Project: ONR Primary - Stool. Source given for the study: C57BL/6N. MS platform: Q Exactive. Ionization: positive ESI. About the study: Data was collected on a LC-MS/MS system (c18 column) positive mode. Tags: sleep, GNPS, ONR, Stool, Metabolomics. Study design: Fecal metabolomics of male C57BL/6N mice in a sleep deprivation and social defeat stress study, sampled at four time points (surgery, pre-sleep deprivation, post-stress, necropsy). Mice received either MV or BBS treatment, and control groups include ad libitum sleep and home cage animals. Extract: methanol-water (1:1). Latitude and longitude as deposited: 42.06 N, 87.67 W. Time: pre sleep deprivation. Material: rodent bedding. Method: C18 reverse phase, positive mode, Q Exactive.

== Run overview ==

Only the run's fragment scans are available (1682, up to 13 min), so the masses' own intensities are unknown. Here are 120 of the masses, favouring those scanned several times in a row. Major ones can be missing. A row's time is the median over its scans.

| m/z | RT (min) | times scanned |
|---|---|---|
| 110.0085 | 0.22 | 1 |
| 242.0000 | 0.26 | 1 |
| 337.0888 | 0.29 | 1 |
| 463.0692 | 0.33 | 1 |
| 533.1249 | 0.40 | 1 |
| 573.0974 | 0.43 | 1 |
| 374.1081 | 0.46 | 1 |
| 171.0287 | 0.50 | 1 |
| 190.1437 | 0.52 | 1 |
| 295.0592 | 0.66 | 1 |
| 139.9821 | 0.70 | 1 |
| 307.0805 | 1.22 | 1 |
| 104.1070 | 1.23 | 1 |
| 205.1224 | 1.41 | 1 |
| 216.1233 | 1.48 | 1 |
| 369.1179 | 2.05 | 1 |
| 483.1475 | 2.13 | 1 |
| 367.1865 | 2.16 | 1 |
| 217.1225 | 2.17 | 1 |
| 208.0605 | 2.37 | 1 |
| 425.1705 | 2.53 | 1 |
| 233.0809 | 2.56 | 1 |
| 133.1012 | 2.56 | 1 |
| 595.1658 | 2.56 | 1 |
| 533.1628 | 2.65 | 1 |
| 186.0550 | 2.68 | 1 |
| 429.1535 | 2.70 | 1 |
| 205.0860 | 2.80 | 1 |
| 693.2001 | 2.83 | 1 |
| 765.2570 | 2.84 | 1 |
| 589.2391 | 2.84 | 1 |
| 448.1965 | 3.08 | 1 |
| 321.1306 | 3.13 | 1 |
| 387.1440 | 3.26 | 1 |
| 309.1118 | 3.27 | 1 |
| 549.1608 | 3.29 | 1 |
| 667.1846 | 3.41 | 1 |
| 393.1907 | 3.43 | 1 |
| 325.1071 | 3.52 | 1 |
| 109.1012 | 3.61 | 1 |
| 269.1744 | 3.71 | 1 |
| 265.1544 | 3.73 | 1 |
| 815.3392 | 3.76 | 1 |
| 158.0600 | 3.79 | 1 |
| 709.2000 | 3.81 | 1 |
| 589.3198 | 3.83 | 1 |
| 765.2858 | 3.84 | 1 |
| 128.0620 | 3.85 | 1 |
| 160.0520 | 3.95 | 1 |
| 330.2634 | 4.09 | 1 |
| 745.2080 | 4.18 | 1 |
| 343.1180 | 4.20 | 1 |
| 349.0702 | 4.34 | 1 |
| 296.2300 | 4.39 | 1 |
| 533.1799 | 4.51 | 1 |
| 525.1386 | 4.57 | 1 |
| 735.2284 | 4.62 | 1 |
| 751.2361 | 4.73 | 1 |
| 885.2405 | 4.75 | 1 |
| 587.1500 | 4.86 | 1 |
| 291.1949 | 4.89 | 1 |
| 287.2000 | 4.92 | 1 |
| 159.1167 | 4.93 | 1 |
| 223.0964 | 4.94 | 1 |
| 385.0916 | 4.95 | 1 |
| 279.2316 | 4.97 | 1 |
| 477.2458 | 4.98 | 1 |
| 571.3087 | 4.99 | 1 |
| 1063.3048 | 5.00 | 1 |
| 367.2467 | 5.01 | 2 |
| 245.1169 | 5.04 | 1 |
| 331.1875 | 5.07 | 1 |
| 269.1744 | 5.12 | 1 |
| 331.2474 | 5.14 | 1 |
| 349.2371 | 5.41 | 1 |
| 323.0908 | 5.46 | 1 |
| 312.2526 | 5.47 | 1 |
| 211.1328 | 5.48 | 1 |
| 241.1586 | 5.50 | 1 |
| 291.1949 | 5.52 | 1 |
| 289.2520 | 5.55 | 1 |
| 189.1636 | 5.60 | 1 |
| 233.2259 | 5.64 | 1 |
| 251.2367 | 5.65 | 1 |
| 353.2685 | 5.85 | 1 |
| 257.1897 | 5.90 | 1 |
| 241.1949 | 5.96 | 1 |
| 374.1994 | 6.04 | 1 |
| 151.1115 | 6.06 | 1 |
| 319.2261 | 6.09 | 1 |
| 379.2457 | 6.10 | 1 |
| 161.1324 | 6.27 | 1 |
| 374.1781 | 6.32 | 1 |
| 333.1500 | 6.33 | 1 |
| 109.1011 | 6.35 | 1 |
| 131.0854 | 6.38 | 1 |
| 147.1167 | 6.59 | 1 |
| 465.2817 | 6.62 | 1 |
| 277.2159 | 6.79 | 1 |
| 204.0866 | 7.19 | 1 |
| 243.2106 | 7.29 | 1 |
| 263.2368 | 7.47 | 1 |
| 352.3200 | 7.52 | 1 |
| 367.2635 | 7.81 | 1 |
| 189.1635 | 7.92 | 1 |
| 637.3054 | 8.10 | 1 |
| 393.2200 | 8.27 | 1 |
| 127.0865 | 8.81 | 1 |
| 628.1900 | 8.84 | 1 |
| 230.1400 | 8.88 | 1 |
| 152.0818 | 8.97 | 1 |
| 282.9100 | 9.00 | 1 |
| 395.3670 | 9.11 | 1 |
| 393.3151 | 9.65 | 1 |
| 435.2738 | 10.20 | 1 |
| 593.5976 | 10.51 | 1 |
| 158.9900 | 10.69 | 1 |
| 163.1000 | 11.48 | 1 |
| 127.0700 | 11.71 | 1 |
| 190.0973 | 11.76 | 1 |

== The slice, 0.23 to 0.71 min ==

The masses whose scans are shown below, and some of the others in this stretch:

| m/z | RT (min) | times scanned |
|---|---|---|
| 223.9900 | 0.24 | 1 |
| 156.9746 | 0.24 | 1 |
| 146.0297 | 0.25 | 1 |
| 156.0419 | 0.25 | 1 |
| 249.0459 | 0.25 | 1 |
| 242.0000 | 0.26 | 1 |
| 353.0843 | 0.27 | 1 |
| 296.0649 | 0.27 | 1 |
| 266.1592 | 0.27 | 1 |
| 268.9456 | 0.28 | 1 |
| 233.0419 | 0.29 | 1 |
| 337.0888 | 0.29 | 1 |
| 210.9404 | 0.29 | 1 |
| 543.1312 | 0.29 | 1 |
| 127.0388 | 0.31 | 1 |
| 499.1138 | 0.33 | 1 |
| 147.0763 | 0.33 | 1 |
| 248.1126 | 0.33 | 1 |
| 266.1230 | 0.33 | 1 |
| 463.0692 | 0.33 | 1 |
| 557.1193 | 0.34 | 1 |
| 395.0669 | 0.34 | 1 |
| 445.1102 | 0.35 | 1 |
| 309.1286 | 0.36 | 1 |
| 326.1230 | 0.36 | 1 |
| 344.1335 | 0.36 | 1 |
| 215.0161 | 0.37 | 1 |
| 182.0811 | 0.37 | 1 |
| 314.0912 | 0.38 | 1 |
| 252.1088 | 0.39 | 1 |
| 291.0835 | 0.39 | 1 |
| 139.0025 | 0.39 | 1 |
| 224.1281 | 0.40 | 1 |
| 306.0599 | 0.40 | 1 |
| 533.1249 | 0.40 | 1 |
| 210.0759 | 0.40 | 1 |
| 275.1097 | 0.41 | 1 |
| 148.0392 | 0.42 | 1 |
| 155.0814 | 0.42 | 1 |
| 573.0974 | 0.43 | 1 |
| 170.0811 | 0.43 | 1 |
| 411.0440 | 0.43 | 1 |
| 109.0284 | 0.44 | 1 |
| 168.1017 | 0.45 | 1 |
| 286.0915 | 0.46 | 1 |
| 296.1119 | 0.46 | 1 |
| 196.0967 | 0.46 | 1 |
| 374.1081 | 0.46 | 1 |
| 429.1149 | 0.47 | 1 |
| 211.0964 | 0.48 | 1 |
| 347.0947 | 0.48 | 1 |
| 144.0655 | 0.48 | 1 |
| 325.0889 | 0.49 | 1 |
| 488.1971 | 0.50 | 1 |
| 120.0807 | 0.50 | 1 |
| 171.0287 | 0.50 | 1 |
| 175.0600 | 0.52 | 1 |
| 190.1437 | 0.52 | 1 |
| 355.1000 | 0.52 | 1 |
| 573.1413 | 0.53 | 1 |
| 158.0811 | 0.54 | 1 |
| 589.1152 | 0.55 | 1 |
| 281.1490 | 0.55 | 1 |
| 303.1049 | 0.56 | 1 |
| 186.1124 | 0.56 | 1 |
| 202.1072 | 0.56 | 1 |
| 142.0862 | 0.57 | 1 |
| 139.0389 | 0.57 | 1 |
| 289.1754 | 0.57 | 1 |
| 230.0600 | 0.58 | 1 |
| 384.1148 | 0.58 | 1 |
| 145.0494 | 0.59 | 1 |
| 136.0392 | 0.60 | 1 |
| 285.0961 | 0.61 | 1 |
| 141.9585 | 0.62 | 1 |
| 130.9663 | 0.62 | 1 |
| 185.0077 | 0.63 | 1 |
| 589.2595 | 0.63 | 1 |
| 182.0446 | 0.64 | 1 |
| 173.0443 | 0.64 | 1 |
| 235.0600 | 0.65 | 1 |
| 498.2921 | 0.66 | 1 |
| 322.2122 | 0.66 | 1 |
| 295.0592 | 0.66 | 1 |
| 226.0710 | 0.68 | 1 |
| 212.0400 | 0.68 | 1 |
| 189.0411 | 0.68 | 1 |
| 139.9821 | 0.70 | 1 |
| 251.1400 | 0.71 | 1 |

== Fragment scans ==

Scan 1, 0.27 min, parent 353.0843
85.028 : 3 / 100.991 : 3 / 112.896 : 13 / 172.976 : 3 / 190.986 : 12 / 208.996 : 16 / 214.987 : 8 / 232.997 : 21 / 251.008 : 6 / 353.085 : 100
Low-mass fragments fit 85.028 C4H5O2+.

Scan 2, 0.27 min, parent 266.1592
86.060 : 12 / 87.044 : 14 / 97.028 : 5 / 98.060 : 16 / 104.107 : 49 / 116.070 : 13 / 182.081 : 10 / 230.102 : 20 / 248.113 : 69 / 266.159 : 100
Composition C11H24NO6+; not identified further. Likely class: Organooxygen compounds.
Fragment ions: 86.060 = C4H8NO+; 87.044 = C4H7O2+; 97.028 = C5H5O2+; 98.060 = C5H8NO+; 104.107 = C5H14NO+; 116.070 = C5H10NO2+; 182.081 = C9H12NO3+; 266.159 = precursor

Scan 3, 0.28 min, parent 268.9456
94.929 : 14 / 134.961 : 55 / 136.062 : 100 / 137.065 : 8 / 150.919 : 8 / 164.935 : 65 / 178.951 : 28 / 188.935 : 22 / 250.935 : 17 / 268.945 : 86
Likely inorganic or metal-containing ion.

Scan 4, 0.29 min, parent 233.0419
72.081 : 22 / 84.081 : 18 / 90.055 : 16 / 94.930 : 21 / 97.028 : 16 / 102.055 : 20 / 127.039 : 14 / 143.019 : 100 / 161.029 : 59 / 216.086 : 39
Low-mass fragments fit 127.039 C6H7O3+, 102.055 C4H8NO2+, 97.028 C5H5O2+, 90.055 C3H8NO2+, 84.081 C5H10N+, 72.081 C4H10N+. Commonly read as 84.081 (lysine or pipecolate immonium), though other structures fit.

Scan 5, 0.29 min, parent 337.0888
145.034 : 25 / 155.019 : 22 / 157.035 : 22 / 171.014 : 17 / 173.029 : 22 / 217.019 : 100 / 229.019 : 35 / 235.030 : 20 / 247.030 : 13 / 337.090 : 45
Tentative formulas, best first: C9H22O11P+ 0.87. The first would be C9H21O11P as [M+H]+.

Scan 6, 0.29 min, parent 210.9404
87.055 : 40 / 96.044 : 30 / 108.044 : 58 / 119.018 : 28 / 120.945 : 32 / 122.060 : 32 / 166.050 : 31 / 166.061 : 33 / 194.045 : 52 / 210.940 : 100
Likely inorganic or metal-containing ion. A better scan would help confirm this.

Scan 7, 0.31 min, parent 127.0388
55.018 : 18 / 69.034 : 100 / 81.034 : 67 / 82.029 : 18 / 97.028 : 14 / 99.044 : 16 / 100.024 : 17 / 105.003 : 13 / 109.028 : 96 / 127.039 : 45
Composition C6H7O3+; not identified further.
Fragment ions: 55.018 = C3H3O+ (C3H4O2 lost); 69.034 = C4H5O+ (C2H2O2 lost); 81.034 = C5H5O+ (CH2O2 lost); 97.028 = C5H5O2+ (CH2O lost); 99.044 = C5H7O2+ (CO lost); 109.028 = C6H5O2+ (H2O lost); 127.039 = precursor

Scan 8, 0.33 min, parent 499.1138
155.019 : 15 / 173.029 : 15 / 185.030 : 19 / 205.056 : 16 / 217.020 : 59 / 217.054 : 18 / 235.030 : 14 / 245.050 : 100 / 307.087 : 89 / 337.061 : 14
Losses from the precursor: C6H10O5 to 337.061.

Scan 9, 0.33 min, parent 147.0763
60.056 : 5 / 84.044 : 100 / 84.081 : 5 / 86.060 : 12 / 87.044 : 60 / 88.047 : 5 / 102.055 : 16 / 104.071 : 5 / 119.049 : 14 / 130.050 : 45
[M+H]+ of C5H10N2O3, probably Glutamine, NC(=O)CCC(N)C(=O)O.
Chance of each structure for C5H10N2O3 [M+H]+: Glutamine, NC(=O)CCC(N)C(=O)O: 84%; not listed: 16%
Fragment ions: 84.044 = C4H6NO+ (CH5NO2 lost); 86.060 = C4H8NO+ (CH3NO2 lost); 87.044 = C4H7O2+ (CH4N2O lost); 102.055 = C4H8NO2+ (CH3NO lost); 104.071 = C4H10NO2+ (HNCO lost); 130.050 = C5H8NO3+ (NH3 lost)

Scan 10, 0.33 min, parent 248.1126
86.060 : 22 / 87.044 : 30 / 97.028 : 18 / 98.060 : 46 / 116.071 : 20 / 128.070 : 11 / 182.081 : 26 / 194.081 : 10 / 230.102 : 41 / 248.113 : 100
Composition C10H18NO6+; not identified further. Likely class: Carboxylic acids and derivatives.
Fragment ions: 86.060 = C4H8NO+; 87.044 = C4H7O2+; 97.028 = C5H5O2+; 98.060 = C5H8NO+; 116.071 = C5H10NO2+; 128.070 = C6H10NO2+; 182.081 = C9H12NO3+; 194.081 = C10H12NO3+ (3 H2O lost); 230.102 = C10H16NO5+ (H2O lost); 248.113 = precursor

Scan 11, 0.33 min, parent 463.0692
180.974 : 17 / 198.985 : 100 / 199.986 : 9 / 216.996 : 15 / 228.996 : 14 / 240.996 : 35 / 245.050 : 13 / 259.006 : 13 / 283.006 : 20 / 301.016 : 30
Losses from the precursor: C6H10O5 to 301.016, C6H12O6 to 283.006.

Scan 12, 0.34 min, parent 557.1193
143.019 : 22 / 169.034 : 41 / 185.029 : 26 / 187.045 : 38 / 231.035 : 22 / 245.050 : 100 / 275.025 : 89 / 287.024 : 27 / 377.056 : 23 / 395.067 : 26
Losses from the precursor: C6H10O5 to 395.067, C6H12O6 to 377.056. Tentative formulas, best first: C29H21N2O10+ 0.09.

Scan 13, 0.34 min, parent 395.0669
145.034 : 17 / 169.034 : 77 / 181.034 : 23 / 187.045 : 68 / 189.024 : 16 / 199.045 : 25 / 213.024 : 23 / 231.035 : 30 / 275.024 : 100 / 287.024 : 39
Tentative formulas, best first: C18H16N2NaO5S+ 0.26.

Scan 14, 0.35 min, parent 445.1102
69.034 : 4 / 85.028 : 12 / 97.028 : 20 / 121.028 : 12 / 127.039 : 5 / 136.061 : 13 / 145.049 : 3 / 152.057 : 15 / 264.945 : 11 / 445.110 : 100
Low-mass fragments fit 136.061 C5H6N5+, 127.039 C6H7O3+, 97.028 C5H5O2+, 85.028 C4H5O2+, 69.034 C4H5O+. Commonly read as 136.061 (protonated adenine), though other structures fit.

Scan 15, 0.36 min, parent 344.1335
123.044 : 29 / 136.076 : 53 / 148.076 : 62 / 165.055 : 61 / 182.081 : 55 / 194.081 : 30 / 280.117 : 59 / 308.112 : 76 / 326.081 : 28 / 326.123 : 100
Likely formula C15H21NO8 ([M+H]+, ion C15H22NO8+). Likely class: Carboxylic acids and derivatives.
Chance of each structure for C15H21NO8 [M+H]+: N-(1-deoxy-fructopyranos-1-yl)-tyrosine betaine, O=C(O)C(Cc1ccc(O)cc1)NCC1(O)OCC(O)C(O)C1O: 18%; N-Fructosyl tyrosine, O=C(O)C(Cc1ccc(O)cc1)NCC1(O)OC(CO)C(O)C1O: 17%; O=C(O)C(Cc1ccc(O)cc1)NCC(=O)C(O)C(O)C(O)CO: 3%; not listed: 62%
Fragment ions: 123.044 = C7H7O2+; 136.076 = C8H10NO+; 148.076 = C9H10NO+; 165.055 = C9H9O3+; 182.081 = C9H12NO3+; 194.081 = C10H12NO3+; 280.117 = C14H18NO5+ (CH2O2 + H2O lost); 308.112 = C15H18NO6+ (2 H2O lost); 326.123 = C15H20NO7+ (H2O lost)

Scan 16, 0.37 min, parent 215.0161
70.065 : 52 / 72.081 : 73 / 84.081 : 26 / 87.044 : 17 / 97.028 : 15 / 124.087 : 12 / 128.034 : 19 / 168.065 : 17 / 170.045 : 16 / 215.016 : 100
Low-mass fragments fit 87.044 C4H7O2+.

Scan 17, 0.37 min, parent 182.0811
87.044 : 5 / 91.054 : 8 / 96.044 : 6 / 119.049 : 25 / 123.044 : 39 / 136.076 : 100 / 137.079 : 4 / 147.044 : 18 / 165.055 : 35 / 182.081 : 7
[M+H]+, C9H11NO3, NC(Cc1ccc(O)cc1)C(=O)O, Tyrosine [level 2]. Belongs to Organic acids and derivatives > Carboxylic acids and derivatives.
Fragment ions: 91.054 = C7H7+ (C2H5NO3 lost); 119.049 = C8H7O+ (CH5NO2 lost); 123.044 = C7H7O2+ (C2H5NO lost); 136.076 = C8H10NO+ (CH2O2 lost); 147.044 = C9H7O2+ (H2O + NH3 lost); 165.055 = C9H9O3+ (NH3 lost); 182.081 = precursor

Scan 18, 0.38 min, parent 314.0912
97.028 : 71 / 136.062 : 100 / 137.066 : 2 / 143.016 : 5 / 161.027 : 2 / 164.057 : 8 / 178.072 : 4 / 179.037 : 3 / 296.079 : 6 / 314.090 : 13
5'-Deoxy-5'-(methylsulfinyl)adenosine, C11H15N5O4S, [M+H]+, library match (level 2). SMILES OC1C(O)C(CS(C)=O)OC1n1cnc2c(N)ncnc21.
Fragment ions: 97.028 = C5H5O2+; 136.062 = C5H6N5+ protonated adenine; 143.016 = C6H7O2S+; 164.057 = C6H6N5O+; 178.072 = C7H8N5O+; 314.090 = precursor

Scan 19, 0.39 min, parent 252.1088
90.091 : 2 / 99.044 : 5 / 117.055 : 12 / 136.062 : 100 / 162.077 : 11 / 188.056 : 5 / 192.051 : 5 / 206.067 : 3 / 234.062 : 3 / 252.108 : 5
Level 2: Deoxyadenosine | C10H13N5O3 | [M+H]+ | Nc1ncnc2c1ncn2C1CC(O)C(CO)O1. (Nucleosides, nucleotides, and analogues > Purine nucleosides).
Fragment ions: 99.044 = C5H7O2+; 117.055 = C5H9O3+; 136.062 = C5H6N5+ protonated adenine; 252.108 = precursor

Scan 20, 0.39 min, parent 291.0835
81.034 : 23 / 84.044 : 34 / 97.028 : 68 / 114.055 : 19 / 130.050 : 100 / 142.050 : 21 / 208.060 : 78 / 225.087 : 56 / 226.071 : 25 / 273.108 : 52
Low-mass fragments fit 142.050 C6H8NO3+, 130.050 C5H8NO3+, 114.055 C5H8NO2+, 97.028 C5H5O2+, 84.044 C4H6NO+, 81.034 C5H5O+. Commonly read as 84.044 (glutamate or glutamine fragment), though other structures fit.

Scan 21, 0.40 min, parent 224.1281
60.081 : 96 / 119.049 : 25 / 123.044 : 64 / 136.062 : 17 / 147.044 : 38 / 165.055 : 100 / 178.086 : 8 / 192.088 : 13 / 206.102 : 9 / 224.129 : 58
[M]+ of C12H18NO3, probably tyrosine betaine, C[N+](C)(C)C(Cc1ccc(O)cc1)C(=O)O. Likely class: Carboxylic acids and derivatives.
Chance of each structure for C12H18NO3 [M]+: tyrosine betaine, C[N+](C)(C)C(Cc1ccc(O)cc1)C(=O)O: 73%; not listed: 27%
Fragment ions: 60.081 = C3H10N+ protonated trimethylamine; 119.049 = C8H7O+; 123.044 = C7H7O2+; 147.044 = C9H7O2+; 165.055 = C9H9O3+ (C3H9N lost); 178.086 = C10H12NO2+ (C2H6O lost); 224.129 = precursor

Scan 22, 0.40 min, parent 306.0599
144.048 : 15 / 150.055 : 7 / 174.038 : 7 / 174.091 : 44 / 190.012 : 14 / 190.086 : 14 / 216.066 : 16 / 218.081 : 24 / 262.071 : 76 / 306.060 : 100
Losses from the precursor: CO2 to 262.071. Tentative formulas, best first: C14H12NO7+ 0.88. The first would be C14H11NO7 as [M+H]+. Assuming C14H12NO7+: fragments: 262.071 C13H12NO5+, 218.081 C12H12NO3+, 216.066 C12H10NO3+, 190.086 C11H12NO2+, 174.091 C11H12NO+, 150.055 C8H8NO2+.

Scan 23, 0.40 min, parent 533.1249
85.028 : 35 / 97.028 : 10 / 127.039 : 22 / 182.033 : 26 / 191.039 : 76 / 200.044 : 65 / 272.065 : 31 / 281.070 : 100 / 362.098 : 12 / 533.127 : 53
Low-mass fragments fit 127.039 C6H7O3+, 97.028 C5H5O2+, 85.028 C4H5O2+.

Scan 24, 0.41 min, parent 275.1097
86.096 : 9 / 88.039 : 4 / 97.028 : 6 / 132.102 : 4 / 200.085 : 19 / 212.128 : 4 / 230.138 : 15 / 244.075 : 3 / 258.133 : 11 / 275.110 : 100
Low-mass fragments fit 132.102 C6H14NO2+, 97.028 C5H5O2+, 88.039 C3H6NO2+, 86.096 C5H12N+. Commonly read as 86.096 (leucine or isoleucine immonium), though other structures fit.

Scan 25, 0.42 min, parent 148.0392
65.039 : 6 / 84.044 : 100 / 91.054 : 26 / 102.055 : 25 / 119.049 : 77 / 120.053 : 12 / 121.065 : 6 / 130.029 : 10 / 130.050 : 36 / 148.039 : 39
Composition C8H6NO2+; not identified further.

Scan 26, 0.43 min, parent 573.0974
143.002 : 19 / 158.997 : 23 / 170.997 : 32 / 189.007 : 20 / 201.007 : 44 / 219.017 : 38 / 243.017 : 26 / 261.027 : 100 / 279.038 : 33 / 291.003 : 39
No confident match or formula.

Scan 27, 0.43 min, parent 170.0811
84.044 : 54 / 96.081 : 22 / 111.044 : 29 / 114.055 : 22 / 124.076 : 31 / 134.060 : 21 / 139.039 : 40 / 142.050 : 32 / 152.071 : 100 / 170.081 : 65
Composition C8H12NO3+; not identified further.
Fragment ions: 84.044 = C4H6NO+ (C4H6O2 lost); 96.081 = C6H10N+ (C2H2O3 lost); 111.044 = C6H7O2+ (C2H5NO lost); 114.055 = C5H8NO2+ (C3H4O lost); 124.076 = C7H10NO+ (CH2O2 lost); 134.060 = C8H8NO+ (2 H2O lost); 139.039 = C7H7O3+ (CH5N lost); 142.050 = C6H8NO3+ (C2H4 lost); 152.071 = C8H10NO2+ (H2O lost); 170.081 = precursor

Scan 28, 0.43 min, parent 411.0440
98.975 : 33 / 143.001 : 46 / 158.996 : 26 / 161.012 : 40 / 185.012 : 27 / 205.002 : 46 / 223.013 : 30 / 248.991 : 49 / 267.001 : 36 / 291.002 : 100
Losses from the precursor: C6H10O5 to 248.991.

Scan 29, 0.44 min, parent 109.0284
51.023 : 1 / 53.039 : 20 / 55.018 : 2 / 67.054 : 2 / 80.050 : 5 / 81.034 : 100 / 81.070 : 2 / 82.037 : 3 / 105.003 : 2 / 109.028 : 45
Composition C6H5O2+; not identified further.
Fragment ions: 53.039 = C4H5+ (C2O2 lost); 81.034 = C5H5O+ (CO lost); 109.028 = precursor

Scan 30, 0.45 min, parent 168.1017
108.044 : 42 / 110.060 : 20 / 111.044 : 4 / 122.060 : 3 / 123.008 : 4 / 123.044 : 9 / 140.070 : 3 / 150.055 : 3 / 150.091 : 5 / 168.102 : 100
Composition C9H14NO2+; not identified further.
Fragment ions: 108.044 = C6H6NO+ (C3H8O lost); 110.060 = C6H8NO+ (C3H6O lost); 111.044 = C6H7O2+ (C3H7N lost); 122.060 = C7H8NO+ (C2H6O lost); 123.044 = C7H7O2+ (C2H7N lost); 140.070 = C7H10NO2+ (C2H4 lost); 150.091 = C9H12NO+ (H2O lost); 168.102 = precursor

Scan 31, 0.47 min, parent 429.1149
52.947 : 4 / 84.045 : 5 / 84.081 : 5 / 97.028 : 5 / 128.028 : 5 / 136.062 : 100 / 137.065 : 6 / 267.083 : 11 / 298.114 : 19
Low-mass fragments fit 136.062 C5H6N5+, 97.028 C5H5O2+. Commonly read as 136.062 (protonated adenine), though other structures fit.

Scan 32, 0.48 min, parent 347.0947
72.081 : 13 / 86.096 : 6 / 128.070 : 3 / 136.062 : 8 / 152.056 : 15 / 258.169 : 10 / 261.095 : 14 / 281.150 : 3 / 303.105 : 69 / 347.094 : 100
Likely formula C12H20O10 ([M+Na]+, ion C12H20NaO10+).
Chance of each structure for C12H20O10 [M+Na]+: CC(O)COC1OC(COC(=O)CC(=O)O)C(O)C(O)C1O (in silico): 14%; not listed: 86%
Fragment ions: 261.095 = C9H18NaO7+ (C3H2O3 lost); 303.105 = C11H20NaO8+ (CO2 lost); 347.094 = precursor

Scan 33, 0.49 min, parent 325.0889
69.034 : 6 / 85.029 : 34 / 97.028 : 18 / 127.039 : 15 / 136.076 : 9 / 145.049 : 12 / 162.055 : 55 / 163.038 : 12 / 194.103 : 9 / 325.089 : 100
Low-mass fragments fit 136.076 C8H10NO+, 127.039 C6H7O3+, 97.028 C5H5O2+, 85.029 C4H5O2+, 69.034 C4H5O+. Commonly read as 136.076 (tyrosine immonium), though other structures fit.

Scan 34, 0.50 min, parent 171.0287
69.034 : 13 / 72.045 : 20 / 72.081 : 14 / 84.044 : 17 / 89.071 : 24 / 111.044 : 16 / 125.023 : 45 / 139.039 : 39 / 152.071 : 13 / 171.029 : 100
Losses from the precursor: CH2O2 to 125.023. Low-mass fragments fit 139.039 C7H7O3+, 125.023 C6H5O3+, 111.044 C6H7O2+, 69.034 C4H5O+.

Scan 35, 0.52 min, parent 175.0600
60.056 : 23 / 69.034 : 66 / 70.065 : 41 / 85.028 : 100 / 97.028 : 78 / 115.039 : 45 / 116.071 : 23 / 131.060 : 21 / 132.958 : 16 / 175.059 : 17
Losses from the precursor: C2H4O2 to 115.039. Low-mass fragments fit 131.060 C8H7N2+, 115.039 C5H7O3+, 97.028 C5H5O2+, 85.028 C4H5O2+, 70.065 C4H8N+, 69.034 C4H5O+. Commonly read as 70.065 (proline immonium), though other structures fit.

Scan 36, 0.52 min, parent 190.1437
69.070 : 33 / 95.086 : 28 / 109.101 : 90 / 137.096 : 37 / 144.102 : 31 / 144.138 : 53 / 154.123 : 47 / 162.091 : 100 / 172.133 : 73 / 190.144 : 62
Likely formula C9H19NO3 ([M+H]+, ion C9H20NO3+).
Fragment ions: 69.070 = C5H9+; 95.086 = C7H11+; 109.101 = C8H13+; 137.096 = C9H13O+ (2 H2O + NH3 lost); 144.102 = C7H14NO2+ (C2H6O lost); 144.138 = C8H18NO+ (CH2O2 lost); 154.123 = C9H16NO+ (2 H2O lost); 172.133 = C9H18NO2+ (H2O lost); 190.144 = precursor

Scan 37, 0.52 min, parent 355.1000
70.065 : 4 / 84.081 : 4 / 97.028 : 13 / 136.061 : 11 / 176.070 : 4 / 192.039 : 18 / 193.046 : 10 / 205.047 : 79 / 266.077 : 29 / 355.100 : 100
Tentatively Leonuriside A, COc1cc(O)cc(OC)c1OC1OC(CO)C(O)C(O)C1O or a related isomer (C14H20O9, [M+Na]+). A better scan would help confirm this.
Chance of each structure for C14H20O9 [M+Na]+: Leonuriside A, COc1cc(O)cc(OC)c1OC1OC(CO)C(O)C(O)C1O: 28%; Koaburaside, COc1cc(OC2OC(CO)C(O)C(O)C2O)cc(OC)c1O: 14%; not listed: 58%
Fragment ions: 97.028 = C5H5O2+; 192.039 = C8H9NaO4+•; 193.046 = C8H10NaO4+; 205.047 = C9H10NaO4+; 266.077 = C11H15NaO6+•; 355.100 = precursor

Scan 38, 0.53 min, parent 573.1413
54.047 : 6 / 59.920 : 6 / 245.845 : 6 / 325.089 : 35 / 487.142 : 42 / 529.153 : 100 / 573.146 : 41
Ion formula probably C22H30NaO16+.
Fragment ions: 325.089 = C13H18NaO8+; 487.142 = C19H28NaO13+ (C3H2O3 lost); 529.153 = C21H30NaO14+ (CO2 lost); 573.146 = precursor

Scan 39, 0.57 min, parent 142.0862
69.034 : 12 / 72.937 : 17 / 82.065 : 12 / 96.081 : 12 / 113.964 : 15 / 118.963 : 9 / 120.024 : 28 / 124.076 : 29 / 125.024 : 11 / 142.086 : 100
Composition C7H12NO2+; not identified further. Possibly formed in the source.

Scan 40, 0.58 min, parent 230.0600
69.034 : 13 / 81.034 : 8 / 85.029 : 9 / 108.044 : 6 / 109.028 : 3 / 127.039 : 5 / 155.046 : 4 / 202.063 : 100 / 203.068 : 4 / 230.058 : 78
Low-mass fragments fit 108.044 C6H6NO+, 85.029 C4H5O2+, 81.034 C5H5O+, 69.034 C4H5O+.

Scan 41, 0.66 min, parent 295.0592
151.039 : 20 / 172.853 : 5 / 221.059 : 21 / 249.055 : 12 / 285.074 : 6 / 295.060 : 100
Ion formula probably C17H11O5+.
Fragment ions: 221.059 = C15H9O2+ (C2H2O3 lost); 249.055 = C16H9O3+ (CH2O2 lost); 295.060 = precursor

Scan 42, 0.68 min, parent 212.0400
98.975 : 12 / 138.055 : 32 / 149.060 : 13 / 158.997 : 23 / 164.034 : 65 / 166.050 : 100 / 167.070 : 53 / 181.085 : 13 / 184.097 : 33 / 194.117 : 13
No annotation.

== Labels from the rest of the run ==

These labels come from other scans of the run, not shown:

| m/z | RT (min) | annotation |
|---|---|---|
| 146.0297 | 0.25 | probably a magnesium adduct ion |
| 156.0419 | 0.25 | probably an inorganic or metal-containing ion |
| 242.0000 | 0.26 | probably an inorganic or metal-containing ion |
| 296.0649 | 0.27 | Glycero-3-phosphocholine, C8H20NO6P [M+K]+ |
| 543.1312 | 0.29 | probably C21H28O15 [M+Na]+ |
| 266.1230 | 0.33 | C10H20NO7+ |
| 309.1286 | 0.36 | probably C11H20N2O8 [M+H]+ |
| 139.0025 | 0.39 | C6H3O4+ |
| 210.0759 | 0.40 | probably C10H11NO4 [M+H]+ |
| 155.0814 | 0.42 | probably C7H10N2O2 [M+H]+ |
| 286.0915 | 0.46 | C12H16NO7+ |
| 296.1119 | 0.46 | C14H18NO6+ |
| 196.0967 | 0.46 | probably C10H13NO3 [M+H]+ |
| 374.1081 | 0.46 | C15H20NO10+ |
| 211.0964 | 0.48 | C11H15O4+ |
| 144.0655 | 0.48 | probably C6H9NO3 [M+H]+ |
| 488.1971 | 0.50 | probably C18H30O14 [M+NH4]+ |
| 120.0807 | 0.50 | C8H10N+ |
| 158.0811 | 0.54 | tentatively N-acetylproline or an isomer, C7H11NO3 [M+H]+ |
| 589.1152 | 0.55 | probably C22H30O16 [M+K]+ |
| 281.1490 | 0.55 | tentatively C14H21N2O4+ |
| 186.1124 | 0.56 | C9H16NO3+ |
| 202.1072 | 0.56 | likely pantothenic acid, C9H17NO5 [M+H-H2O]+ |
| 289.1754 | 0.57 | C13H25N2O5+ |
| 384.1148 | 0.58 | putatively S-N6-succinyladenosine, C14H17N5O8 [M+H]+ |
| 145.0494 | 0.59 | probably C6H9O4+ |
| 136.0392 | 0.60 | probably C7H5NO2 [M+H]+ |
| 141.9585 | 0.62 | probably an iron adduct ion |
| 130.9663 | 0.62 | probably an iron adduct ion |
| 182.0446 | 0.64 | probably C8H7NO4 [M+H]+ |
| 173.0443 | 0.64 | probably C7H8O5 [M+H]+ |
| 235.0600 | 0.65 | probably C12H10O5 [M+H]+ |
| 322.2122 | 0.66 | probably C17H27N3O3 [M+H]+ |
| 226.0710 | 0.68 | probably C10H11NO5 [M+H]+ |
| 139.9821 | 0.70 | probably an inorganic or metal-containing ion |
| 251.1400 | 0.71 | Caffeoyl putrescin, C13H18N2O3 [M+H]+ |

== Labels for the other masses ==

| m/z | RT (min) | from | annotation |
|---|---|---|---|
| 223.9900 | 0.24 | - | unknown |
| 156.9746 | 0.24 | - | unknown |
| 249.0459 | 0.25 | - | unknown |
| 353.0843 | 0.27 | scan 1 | unknown |
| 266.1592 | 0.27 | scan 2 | C11H24NO6+ |
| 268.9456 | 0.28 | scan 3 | probably an inorganic or metal-containing ion |
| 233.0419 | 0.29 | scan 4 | unknown |
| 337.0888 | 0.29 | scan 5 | unknown |
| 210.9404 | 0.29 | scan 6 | probably an inorganic or metal-containing ion |
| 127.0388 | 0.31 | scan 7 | C6H7O3+ |
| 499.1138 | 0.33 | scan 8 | unknown |
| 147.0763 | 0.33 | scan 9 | likely Glutamine, C5H10N2O3 [M+H]+ |
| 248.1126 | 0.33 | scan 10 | C10H18NO6+ |
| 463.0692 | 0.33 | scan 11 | unknown |
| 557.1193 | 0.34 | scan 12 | unknown |
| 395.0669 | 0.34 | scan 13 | unknown |
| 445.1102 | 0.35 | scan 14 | unknown |
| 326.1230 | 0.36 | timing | probably [M+H-H2O]+ of the molecule that gives 344.1335 (C15H21NO8) |
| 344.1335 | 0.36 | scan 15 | probably C15H21NO8 [M+H]+ |
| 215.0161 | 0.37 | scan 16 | unknown |
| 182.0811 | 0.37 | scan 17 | putatively Tyrosine, C9H11NO3 [M+H]+ |
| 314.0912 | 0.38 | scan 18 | putatively 5'-Deoxy-5'-(methylsulfinyl)adenosine, C11H15N5O4S [M+H]+ |
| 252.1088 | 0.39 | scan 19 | putatively Deoxyadenosine, C10H13N5O3 [M+H]+ |
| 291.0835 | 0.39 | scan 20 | unknown |
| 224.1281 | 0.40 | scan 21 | likely tyrosine betaine, C12H18NO3 [M]+ |
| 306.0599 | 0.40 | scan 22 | unknown |
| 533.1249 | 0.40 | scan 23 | unknown |
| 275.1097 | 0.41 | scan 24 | unknown |
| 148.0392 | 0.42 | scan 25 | probably C8H6NO2+ |
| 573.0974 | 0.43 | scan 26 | unknown |
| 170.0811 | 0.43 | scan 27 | C8H12NO3+ |
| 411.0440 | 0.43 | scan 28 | unknown |
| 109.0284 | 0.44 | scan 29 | C6H5O2+ |
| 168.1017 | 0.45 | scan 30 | C9H14NO2+ |
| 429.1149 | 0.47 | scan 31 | unknown |
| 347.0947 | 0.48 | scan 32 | probably C12H20O10 [M+Na]+ |
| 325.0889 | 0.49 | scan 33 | unknown |
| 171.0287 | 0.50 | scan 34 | unknown |
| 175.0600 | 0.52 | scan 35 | unknown |
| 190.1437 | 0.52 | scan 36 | probably C9H19NO3 [M+H]+ |
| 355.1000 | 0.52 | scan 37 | tentatively Leonuriside A or an isomer, C14H20O9 [M+Na]+ |
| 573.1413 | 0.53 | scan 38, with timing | probably [M+Na]+ of the molecule that gives 589.1152 (C22H30O16) |
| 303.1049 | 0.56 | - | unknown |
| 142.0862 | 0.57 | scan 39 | probably C7H12NO2+ |
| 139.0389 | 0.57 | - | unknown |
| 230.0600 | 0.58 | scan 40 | unknown |
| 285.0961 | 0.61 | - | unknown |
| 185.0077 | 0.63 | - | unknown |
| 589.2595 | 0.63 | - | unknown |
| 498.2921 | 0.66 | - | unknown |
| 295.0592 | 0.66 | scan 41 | tentatively C17H11O5+ |
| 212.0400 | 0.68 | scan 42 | unknown |
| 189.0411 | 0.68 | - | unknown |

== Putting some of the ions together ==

- At 0.36 min, 2 masses probably come from one molecule, C15H21NO8: 344.1335 [M+H]+ and 326.1230 [M+H-H2O]+.
- At 0.55 min, 2 masses probably come from one molecule, C22H30O16: 589.1152 [M+K]+ and 573.1413 [M+Na]+.